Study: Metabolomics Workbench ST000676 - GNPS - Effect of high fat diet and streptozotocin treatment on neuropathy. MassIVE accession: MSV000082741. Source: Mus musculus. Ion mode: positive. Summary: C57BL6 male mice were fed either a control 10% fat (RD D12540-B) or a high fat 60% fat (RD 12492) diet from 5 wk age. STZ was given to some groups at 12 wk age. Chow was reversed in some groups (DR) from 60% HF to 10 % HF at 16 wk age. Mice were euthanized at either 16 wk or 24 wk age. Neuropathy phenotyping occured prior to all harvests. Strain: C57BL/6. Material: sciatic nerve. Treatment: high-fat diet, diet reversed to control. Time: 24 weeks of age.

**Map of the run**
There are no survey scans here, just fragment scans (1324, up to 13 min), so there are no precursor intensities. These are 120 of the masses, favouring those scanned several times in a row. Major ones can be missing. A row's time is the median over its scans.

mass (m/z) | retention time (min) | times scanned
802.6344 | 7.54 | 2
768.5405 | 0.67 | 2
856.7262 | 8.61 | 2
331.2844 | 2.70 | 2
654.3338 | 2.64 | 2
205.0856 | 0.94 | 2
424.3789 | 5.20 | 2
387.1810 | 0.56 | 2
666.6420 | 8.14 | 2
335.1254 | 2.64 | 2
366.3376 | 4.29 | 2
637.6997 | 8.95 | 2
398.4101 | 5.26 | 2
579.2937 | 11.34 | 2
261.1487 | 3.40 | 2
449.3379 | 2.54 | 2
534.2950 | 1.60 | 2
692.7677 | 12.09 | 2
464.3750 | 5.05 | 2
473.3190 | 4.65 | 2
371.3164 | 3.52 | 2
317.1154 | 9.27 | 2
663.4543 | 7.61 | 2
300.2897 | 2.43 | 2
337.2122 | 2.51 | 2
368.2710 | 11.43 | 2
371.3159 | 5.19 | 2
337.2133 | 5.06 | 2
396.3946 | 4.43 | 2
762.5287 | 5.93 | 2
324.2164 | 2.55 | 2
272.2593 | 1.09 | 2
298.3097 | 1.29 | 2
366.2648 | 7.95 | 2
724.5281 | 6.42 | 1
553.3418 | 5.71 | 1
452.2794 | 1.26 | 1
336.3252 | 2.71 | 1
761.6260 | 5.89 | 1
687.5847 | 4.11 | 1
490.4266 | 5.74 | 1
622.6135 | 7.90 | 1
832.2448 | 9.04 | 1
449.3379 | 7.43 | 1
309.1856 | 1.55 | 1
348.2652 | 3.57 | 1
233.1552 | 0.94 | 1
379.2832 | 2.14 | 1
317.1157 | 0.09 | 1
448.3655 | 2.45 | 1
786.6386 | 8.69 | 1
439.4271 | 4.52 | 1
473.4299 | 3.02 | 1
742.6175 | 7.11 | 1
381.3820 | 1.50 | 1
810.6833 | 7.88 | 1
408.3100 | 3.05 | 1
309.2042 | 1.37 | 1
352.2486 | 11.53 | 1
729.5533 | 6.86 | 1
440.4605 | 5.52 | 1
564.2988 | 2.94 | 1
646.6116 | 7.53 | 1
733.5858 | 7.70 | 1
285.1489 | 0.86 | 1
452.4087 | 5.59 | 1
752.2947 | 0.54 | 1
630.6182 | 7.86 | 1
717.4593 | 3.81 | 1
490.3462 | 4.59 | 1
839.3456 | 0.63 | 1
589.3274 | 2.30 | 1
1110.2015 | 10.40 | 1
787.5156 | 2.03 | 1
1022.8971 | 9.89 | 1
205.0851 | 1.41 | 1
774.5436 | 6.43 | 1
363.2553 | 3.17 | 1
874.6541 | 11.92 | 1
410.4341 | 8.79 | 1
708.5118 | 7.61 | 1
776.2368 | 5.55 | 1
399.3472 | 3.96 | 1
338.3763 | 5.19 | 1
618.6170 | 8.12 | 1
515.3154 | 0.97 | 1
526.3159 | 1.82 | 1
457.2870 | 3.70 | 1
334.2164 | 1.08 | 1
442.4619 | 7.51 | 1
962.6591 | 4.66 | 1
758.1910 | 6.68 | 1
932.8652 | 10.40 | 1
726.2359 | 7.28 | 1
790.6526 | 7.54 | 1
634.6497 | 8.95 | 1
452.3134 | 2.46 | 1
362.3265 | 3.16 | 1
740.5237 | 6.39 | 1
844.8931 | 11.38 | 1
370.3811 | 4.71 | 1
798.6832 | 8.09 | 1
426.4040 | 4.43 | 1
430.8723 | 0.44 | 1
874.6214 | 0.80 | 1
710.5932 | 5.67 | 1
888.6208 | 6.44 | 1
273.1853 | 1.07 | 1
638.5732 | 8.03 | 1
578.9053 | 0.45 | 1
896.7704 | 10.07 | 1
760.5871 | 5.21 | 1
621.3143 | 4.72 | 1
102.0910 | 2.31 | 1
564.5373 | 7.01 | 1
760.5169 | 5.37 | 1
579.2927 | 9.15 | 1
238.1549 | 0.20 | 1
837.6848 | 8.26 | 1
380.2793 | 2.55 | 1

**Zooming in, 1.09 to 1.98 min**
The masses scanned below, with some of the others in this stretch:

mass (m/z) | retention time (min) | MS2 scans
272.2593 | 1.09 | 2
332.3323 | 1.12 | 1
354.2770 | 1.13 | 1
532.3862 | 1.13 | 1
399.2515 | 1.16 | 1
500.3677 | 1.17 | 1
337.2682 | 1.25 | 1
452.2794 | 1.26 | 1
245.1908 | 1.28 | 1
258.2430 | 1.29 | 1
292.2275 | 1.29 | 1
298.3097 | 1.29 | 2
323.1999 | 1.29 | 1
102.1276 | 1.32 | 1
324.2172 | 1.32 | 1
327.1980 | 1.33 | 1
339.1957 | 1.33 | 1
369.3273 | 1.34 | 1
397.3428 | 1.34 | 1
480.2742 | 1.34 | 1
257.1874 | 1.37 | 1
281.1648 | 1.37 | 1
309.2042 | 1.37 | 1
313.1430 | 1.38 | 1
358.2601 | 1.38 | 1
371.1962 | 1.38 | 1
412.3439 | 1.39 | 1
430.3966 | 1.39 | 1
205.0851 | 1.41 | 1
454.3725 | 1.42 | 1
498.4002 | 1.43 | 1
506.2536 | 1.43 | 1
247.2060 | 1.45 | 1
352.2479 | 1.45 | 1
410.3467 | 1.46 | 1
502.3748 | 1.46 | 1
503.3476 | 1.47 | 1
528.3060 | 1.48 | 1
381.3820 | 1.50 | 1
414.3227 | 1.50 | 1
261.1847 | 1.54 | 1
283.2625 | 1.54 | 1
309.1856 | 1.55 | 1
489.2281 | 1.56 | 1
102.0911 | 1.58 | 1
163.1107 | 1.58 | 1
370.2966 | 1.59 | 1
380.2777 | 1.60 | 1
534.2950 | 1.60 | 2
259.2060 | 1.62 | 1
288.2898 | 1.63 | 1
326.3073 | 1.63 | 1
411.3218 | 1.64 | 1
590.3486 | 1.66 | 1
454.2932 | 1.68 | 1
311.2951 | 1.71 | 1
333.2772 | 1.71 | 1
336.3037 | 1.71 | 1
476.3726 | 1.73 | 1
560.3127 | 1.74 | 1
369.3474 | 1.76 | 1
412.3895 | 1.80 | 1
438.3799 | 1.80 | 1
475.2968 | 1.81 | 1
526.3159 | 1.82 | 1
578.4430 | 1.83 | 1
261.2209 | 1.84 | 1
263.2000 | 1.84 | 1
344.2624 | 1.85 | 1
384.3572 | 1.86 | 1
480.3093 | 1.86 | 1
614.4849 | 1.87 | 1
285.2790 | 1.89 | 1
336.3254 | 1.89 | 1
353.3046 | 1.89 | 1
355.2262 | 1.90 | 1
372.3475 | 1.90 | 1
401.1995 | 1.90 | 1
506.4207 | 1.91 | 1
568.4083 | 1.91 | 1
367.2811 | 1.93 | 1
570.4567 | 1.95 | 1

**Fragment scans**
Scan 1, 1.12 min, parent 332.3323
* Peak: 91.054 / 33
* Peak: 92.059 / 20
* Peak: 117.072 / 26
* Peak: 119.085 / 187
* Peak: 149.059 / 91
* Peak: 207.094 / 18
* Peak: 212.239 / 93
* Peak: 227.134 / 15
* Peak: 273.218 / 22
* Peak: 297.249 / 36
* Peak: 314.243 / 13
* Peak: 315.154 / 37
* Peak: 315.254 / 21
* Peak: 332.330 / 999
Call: Fragments: 119.085 C9H11+, 91.054 C7H7+. Tentatively dodecyl-[(4-ethylphenyl)methyl]-dimethylazanium, CCCCCCCCCCCC[N+](C)(C)Cc1ccc(CC)cc1 or a related isomer (C23H42N, [M]+).

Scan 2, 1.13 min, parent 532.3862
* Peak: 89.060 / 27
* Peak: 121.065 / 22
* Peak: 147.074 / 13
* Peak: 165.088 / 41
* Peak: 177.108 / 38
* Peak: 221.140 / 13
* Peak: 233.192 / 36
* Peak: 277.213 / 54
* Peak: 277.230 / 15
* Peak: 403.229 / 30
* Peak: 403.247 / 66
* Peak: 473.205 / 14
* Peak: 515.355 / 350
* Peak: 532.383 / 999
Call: [M+NH4]+ of C28H50O8; best candidate, uncertain: CC(C)(C)CC(C)(C)c1ccc(OCCOCCOCCOCCOCCOCCOCCO)cc1. Confidence 0.65. Class: Benzene and substituted derivatives. A better scan would help confirm this.
Ranked candidates for C28H50O8 [M+NH4]+:
CC(C)(C)CC(C)(C)c1ccc(OCCOCCOCCOCCOCCOCCOCCO)cc1, p=0.65
other, p=0.35

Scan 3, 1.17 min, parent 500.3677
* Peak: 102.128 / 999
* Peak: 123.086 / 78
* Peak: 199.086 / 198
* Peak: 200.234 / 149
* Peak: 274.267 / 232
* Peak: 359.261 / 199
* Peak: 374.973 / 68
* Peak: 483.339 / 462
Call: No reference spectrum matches. Formula: undetermined. Mass differences fit NH3 to 483.339. Fragments with one fitting formula: 102.128 C6H16N+.

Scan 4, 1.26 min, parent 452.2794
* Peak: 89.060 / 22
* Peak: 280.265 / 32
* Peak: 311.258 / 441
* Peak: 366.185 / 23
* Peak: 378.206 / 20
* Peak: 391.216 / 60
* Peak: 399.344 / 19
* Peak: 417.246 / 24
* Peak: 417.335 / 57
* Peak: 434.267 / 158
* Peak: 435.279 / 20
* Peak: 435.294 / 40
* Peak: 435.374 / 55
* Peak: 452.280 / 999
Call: Probably LPE 16:1, C21H42NO7P, as [M+H]+. A better scan would help confirm this. Confidence 0.88.

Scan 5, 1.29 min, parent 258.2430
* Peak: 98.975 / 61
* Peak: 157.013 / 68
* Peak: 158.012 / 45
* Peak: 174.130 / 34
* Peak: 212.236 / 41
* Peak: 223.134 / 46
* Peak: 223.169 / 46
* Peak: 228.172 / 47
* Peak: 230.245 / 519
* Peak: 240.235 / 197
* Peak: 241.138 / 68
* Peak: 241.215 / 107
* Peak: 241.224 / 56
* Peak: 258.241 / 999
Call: Ion formula C15H32NO2+; adduct and structure open. A better scan would help confirm this.

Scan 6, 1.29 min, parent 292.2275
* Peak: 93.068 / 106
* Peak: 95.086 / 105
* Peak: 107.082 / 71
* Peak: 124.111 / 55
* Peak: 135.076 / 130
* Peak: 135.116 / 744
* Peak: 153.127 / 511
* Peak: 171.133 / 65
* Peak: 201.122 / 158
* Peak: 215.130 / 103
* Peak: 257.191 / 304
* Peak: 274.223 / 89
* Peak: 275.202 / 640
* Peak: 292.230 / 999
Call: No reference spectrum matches. Formula candidates: C18H30NO2+ 0.91. Top candidate: [M+H]+ of C18H29NO2. Mass differences fit H2O + NH3 to 257.191. Fragments with one fitting formula: 135.116 C10H15+, 95.086 C7H11+.

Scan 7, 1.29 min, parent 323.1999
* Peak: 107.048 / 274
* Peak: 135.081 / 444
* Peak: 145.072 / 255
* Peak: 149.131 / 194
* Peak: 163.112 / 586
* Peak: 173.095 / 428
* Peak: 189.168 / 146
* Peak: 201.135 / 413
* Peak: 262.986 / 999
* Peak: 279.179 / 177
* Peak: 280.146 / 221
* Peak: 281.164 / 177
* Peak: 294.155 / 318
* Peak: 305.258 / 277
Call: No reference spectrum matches. Formula: undetermined. Fragments with one fitting formula: 163.112 C11H15O+, 135.081 C9H11O+.

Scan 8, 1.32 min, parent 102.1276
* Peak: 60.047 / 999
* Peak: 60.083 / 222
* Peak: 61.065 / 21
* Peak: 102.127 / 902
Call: Best ion formula, uncertain: C6H16N+.

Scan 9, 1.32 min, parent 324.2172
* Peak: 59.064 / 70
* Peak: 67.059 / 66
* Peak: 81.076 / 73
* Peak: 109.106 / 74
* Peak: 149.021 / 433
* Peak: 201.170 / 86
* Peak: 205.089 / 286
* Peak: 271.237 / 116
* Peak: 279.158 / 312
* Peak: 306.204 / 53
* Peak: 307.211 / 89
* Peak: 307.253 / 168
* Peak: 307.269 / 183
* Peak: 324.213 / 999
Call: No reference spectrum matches. Formula: undetermined. Mass differences fit C2H7N to 279.158.

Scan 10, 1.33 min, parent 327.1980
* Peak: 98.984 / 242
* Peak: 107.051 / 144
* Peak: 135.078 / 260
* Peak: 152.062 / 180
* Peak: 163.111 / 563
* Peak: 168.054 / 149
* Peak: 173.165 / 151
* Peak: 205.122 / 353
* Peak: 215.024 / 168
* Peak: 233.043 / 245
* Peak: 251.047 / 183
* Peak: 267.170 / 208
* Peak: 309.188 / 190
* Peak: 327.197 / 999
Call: Best ion formula, uncertain: C21H27O3+. A better scan would help confirm this.

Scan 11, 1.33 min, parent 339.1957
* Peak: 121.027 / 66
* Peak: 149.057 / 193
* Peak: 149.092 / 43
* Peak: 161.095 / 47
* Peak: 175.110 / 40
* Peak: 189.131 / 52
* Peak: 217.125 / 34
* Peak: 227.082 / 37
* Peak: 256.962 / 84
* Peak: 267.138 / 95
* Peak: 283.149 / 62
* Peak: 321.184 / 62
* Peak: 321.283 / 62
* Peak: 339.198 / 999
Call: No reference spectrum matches. Formula: undetermined. Mass differences fit H2O to 321.184.

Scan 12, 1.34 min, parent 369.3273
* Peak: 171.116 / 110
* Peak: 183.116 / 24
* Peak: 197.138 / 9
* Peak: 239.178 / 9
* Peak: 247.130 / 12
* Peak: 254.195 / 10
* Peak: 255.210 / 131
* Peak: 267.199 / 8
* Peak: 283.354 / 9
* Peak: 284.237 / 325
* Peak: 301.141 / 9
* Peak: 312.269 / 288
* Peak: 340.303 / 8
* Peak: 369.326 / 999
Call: Assigned ions: 312.269 C22H34N+, 284.237 C20H30N+, 255.210 C19H27+, 183.116 C14H15+, 171.116 C13H15+. Ion C25H41N2+, likely [M+H]+ of C25H40N2; structure open. Confidence 0.89.

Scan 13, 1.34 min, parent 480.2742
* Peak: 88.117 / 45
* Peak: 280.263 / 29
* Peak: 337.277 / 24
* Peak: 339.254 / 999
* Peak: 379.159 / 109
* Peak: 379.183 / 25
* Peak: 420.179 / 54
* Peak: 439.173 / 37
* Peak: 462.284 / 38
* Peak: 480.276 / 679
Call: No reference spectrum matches. Formula candidates: C29H38NO5+ 0.32. Mass differences fit C2H8NO4P to 339.254.

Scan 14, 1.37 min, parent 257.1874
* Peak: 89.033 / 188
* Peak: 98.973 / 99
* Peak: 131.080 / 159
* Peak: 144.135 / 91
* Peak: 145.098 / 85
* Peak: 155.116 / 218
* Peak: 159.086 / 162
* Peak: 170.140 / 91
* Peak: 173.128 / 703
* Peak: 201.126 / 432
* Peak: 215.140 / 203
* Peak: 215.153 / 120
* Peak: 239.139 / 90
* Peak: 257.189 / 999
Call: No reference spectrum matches. Formula: undetermined. Mass differences fit C3H6 to 215.140.

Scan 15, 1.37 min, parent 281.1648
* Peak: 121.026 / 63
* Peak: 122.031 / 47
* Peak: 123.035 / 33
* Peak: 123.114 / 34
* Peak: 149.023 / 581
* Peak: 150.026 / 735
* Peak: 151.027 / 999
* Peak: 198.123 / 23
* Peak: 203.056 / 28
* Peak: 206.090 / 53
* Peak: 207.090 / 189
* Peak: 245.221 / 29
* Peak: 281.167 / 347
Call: Best ion formula, uncertain: C16H23O4+. What was isolated is the M+2 isotope of that ion.

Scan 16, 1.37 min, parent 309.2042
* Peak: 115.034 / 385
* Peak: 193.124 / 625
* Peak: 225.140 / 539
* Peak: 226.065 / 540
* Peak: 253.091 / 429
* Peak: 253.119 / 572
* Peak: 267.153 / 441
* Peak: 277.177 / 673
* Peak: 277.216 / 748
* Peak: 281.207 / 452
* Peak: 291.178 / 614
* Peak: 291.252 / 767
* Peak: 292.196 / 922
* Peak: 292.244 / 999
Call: Best ion formula, uncertain: C16H30NaO4+.

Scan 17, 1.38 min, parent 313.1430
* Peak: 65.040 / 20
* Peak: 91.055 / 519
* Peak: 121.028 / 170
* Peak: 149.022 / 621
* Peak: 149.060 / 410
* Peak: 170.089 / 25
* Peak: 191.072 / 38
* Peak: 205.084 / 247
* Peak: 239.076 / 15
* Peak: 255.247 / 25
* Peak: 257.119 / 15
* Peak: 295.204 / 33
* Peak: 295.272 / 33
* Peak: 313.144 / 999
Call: Tentatively Benzyl butyl phthalate, CCCCOC(=O)c1ccccc1C(=O)OCc1ccccc1 or a related isomer (C19H20O4, [M+H]+). Confidence 0.69. Class: Benzene and substituted derivatives.

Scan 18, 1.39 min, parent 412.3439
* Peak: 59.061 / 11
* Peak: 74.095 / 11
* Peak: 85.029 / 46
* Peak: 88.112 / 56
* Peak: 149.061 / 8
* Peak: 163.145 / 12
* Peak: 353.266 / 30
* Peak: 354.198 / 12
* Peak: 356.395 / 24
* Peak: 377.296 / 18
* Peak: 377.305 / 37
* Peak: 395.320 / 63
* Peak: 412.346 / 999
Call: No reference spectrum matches. Formula: undetermined. Mass differences fit H2O + NH3 to 377.305. Fragments with one fitting formula: 88.112 C5H14N+, 85.029 C4H5O2+, 74.095 C4H12N+.

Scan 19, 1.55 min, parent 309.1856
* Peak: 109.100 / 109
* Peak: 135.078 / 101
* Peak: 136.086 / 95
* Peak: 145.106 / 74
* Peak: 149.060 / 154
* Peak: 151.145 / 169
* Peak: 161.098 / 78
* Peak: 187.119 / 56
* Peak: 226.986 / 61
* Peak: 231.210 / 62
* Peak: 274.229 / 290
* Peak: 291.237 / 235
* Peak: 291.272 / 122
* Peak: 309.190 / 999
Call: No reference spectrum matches. Formula: undetermined. Fragments with one fitting formula: 136.086 C7H10N3+.

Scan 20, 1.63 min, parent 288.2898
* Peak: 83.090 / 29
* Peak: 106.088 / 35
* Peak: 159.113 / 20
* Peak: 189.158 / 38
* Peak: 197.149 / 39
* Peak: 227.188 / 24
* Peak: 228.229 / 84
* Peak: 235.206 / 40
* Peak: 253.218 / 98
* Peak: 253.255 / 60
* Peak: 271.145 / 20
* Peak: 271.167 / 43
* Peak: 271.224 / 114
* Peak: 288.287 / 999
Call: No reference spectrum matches. Formula: undetermined.

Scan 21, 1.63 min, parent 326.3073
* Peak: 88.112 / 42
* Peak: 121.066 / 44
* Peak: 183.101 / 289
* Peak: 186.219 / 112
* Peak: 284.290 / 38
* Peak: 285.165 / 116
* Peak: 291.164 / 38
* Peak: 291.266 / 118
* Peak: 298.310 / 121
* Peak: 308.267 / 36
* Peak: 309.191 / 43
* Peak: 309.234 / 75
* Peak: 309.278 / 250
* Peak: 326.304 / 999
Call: Fragment formulas: 309.278 C20H37O2+, 298.310 C19H40NO+, 291.266 C20H35O+, 88.112 C5H14N+. Best ion formula, uncertain: C20H40NO2+.

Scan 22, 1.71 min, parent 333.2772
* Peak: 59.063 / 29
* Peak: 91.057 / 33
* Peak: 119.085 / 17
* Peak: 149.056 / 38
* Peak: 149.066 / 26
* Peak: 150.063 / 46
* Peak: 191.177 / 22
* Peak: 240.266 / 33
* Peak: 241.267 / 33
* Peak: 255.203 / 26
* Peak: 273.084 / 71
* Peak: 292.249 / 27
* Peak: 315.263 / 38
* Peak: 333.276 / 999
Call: Ion formula C20H38NaO2+; adduct and structure open. This ion alone may not settle the call.

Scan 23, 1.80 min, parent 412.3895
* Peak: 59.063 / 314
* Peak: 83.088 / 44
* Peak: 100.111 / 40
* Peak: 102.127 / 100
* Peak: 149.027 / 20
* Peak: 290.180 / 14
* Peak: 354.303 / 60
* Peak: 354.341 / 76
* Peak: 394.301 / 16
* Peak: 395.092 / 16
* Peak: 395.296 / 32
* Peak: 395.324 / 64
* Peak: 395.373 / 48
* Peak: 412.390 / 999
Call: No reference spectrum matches. Formula: undetermined. Fragments with one fitting formula: 102.127 C6H16N+, 100.111 C6H14N+.

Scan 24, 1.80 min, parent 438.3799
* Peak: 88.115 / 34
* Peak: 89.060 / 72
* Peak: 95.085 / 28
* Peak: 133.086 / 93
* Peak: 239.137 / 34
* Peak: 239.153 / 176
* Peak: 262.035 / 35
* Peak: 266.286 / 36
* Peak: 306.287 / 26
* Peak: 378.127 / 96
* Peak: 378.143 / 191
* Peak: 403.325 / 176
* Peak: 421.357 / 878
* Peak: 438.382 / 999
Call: Ion formula C23H52NO6+; adduct and structure open. A better scan would help confirm this.

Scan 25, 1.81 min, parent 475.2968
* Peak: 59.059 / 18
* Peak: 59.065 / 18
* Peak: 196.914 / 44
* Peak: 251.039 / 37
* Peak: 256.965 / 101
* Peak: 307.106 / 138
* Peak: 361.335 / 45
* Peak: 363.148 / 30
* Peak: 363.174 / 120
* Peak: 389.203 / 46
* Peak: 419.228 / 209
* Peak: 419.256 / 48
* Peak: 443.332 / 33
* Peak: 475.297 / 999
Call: Best ion formula, uncertain: C28H44O4P+.

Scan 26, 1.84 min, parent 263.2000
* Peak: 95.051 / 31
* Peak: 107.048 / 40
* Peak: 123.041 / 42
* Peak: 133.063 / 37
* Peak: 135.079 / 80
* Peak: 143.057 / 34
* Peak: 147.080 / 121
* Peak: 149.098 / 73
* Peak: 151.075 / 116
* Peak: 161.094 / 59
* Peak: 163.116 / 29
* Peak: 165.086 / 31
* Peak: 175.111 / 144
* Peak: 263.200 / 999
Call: Ion C17H27O2+, likely [M+H]+ of C17H26O2; structure open. A better scan would help confirm this. Confidence 0.88.

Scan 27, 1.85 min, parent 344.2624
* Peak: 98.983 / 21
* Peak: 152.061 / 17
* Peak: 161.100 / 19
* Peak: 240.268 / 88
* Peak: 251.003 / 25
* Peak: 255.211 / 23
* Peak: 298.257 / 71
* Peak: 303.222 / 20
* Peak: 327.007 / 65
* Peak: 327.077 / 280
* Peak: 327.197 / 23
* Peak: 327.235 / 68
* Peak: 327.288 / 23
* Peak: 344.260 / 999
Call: Assigned ions: 327.235 C19H35O2S+, 298.257 C18H36NS+, 240.268 C16H34N+, 161.100 C8H17OS+. Ion C19H38NO2S+, likely [M+H]+ of C19H37NO2S; structure open.

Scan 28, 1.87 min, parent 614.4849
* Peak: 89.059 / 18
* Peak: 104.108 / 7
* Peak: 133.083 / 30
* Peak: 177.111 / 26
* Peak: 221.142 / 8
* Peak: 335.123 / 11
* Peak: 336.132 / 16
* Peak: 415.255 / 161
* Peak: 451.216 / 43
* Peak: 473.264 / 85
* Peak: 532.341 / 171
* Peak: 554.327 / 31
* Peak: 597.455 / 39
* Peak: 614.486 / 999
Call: Best ion formula, uncertain: C31H68NO10+. A better scan would help confirm this.

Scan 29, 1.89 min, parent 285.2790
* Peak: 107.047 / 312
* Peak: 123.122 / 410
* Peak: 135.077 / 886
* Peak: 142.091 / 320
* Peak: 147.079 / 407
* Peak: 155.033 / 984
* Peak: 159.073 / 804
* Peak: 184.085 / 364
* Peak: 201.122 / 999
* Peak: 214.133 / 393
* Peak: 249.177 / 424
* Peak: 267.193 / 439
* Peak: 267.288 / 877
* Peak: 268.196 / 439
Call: Best ion formula, uncertain: C18H37O2+.

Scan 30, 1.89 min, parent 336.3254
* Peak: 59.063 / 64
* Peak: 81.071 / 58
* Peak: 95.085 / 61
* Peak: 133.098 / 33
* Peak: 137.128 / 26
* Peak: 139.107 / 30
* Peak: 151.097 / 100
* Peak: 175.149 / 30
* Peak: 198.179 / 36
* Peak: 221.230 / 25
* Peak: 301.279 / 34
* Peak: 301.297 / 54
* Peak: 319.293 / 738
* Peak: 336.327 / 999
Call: Ion formula C22H42NO+; adduct and structure open. A better scan would help confirm this.

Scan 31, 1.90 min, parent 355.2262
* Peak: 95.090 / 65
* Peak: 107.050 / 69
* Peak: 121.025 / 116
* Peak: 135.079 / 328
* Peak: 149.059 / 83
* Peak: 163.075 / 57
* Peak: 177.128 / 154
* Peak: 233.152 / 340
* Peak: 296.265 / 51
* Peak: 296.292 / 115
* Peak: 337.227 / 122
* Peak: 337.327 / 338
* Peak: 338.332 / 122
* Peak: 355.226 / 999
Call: Best ion formula, uncertain: C23H31O3+.

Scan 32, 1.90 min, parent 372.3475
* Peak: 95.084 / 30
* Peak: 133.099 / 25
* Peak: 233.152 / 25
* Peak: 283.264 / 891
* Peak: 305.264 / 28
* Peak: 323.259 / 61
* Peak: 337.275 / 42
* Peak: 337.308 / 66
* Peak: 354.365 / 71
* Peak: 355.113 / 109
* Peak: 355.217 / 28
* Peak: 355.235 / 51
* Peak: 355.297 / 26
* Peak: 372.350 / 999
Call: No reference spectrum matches. Formula candidates: C22H46NO3+ 0.44.

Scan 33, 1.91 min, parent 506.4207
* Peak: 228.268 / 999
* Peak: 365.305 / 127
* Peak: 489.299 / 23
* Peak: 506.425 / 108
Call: Best ion formula, uncertain: C31H56NO4+. Confidence 0.73.

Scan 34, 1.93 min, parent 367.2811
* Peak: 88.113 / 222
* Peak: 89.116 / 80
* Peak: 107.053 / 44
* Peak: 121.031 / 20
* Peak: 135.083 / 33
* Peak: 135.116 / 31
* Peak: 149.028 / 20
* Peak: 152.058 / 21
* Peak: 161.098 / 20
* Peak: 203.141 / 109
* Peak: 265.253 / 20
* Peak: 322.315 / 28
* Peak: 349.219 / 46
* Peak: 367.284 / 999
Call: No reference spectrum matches. Formula: undetermined. Fragments with one fitting formula: 135.116 C10H15+.

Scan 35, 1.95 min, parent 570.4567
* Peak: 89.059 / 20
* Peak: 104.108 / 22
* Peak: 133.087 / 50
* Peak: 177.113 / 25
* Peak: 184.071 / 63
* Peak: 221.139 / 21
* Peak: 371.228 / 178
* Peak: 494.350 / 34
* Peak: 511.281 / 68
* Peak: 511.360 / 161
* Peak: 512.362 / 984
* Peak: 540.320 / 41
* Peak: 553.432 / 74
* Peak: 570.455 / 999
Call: Ion C29H64NO9+, likely [M+NH4]+ of C29H60O9; structure open.

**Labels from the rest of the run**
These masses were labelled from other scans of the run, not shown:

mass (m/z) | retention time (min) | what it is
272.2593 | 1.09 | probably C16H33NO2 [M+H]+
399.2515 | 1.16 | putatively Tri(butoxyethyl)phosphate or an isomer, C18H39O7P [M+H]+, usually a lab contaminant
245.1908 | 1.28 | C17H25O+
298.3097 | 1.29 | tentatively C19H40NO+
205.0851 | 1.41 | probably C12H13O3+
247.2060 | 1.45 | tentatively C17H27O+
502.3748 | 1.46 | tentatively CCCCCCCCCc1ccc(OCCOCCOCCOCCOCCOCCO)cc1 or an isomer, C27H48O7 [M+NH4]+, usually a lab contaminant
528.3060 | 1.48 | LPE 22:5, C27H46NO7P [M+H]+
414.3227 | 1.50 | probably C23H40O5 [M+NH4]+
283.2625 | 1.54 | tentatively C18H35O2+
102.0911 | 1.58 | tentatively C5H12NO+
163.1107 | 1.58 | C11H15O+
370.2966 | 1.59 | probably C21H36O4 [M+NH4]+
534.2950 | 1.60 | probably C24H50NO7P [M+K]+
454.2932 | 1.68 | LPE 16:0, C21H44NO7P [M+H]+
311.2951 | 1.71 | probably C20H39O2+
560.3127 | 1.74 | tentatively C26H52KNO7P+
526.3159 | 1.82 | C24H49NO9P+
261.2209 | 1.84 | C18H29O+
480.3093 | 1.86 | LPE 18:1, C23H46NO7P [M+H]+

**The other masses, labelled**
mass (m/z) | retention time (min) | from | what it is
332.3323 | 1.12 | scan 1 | tentatively dodecyl-[(4-ethylphenyl)methyl]-dimethylazanium or an isomer, C23H42N [M]+, usually a lab contaminant
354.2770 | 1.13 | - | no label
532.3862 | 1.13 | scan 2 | tentatively CC(C)(C)CC(C)(C)c1ccc(OCCOCCOCCOCCOCCOCCOCCO)cc1, C28H50O8 [M+NH4]+, usually a lab contaminant
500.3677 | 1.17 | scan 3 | no label
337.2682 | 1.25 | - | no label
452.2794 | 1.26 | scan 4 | likely LPE 16:1, C21H42NO7P [M+H]+
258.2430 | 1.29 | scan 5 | probably C15H32NO2+
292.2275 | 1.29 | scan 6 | no label
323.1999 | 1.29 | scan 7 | no label
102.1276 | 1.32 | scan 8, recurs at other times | tentatively C6H16N+ (perhaps background, or a peak's tail)
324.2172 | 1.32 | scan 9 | no label
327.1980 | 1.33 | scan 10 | tentatively C21H27O3+
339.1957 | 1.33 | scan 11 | no label
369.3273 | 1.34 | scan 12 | probably C25H40N2 [M+H]+
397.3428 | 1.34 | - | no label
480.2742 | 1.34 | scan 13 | no label
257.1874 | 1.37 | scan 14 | no label
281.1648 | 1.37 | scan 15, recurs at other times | perhaps an isotope peak of C16H23O4+ (perhaps background, or a peak's tail)
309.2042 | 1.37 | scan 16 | tentatively C16H30NaO4+
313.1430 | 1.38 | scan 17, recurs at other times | tentatively Benzyl butyl phthalate or an isomer, C19H20O4 [M+H]+, usually a lab contaminant (perhaps background, or a peak's tail)
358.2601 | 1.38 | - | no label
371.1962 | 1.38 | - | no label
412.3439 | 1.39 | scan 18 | no label
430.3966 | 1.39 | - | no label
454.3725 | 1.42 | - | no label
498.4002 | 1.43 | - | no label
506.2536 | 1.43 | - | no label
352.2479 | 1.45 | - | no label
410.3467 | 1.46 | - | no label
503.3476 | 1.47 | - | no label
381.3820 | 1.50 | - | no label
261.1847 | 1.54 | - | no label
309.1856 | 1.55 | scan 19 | no label
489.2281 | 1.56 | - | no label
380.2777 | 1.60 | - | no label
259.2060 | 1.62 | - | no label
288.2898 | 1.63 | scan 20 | no label
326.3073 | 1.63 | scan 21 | tentatively C20H40NO2+
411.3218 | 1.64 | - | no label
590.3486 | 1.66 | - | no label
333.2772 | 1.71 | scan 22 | probably C20H38NaO2+
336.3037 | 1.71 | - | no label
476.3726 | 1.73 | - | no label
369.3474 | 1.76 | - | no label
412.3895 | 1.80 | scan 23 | no label
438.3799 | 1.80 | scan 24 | probably C23H52NO6+
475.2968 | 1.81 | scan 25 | tentatively C28H44O4P+
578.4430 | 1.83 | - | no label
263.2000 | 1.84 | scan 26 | probably C17H26O2 [M+H]+
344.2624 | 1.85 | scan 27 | probably C19H37NO2S [M+H]+
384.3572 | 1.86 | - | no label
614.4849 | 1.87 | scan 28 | tentatively C31H68NO10+
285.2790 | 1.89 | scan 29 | tentatively C18H37O2+
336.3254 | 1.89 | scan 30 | probably C22H42NO+
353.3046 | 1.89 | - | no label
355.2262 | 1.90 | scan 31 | tentatively C23H31O3+
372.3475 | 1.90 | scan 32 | no label
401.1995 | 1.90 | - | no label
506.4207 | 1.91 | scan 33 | tentatively C31H56NO4+
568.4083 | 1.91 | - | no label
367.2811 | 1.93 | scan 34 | no label
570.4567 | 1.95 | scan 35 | probably C29H60O9 [M+NH4]+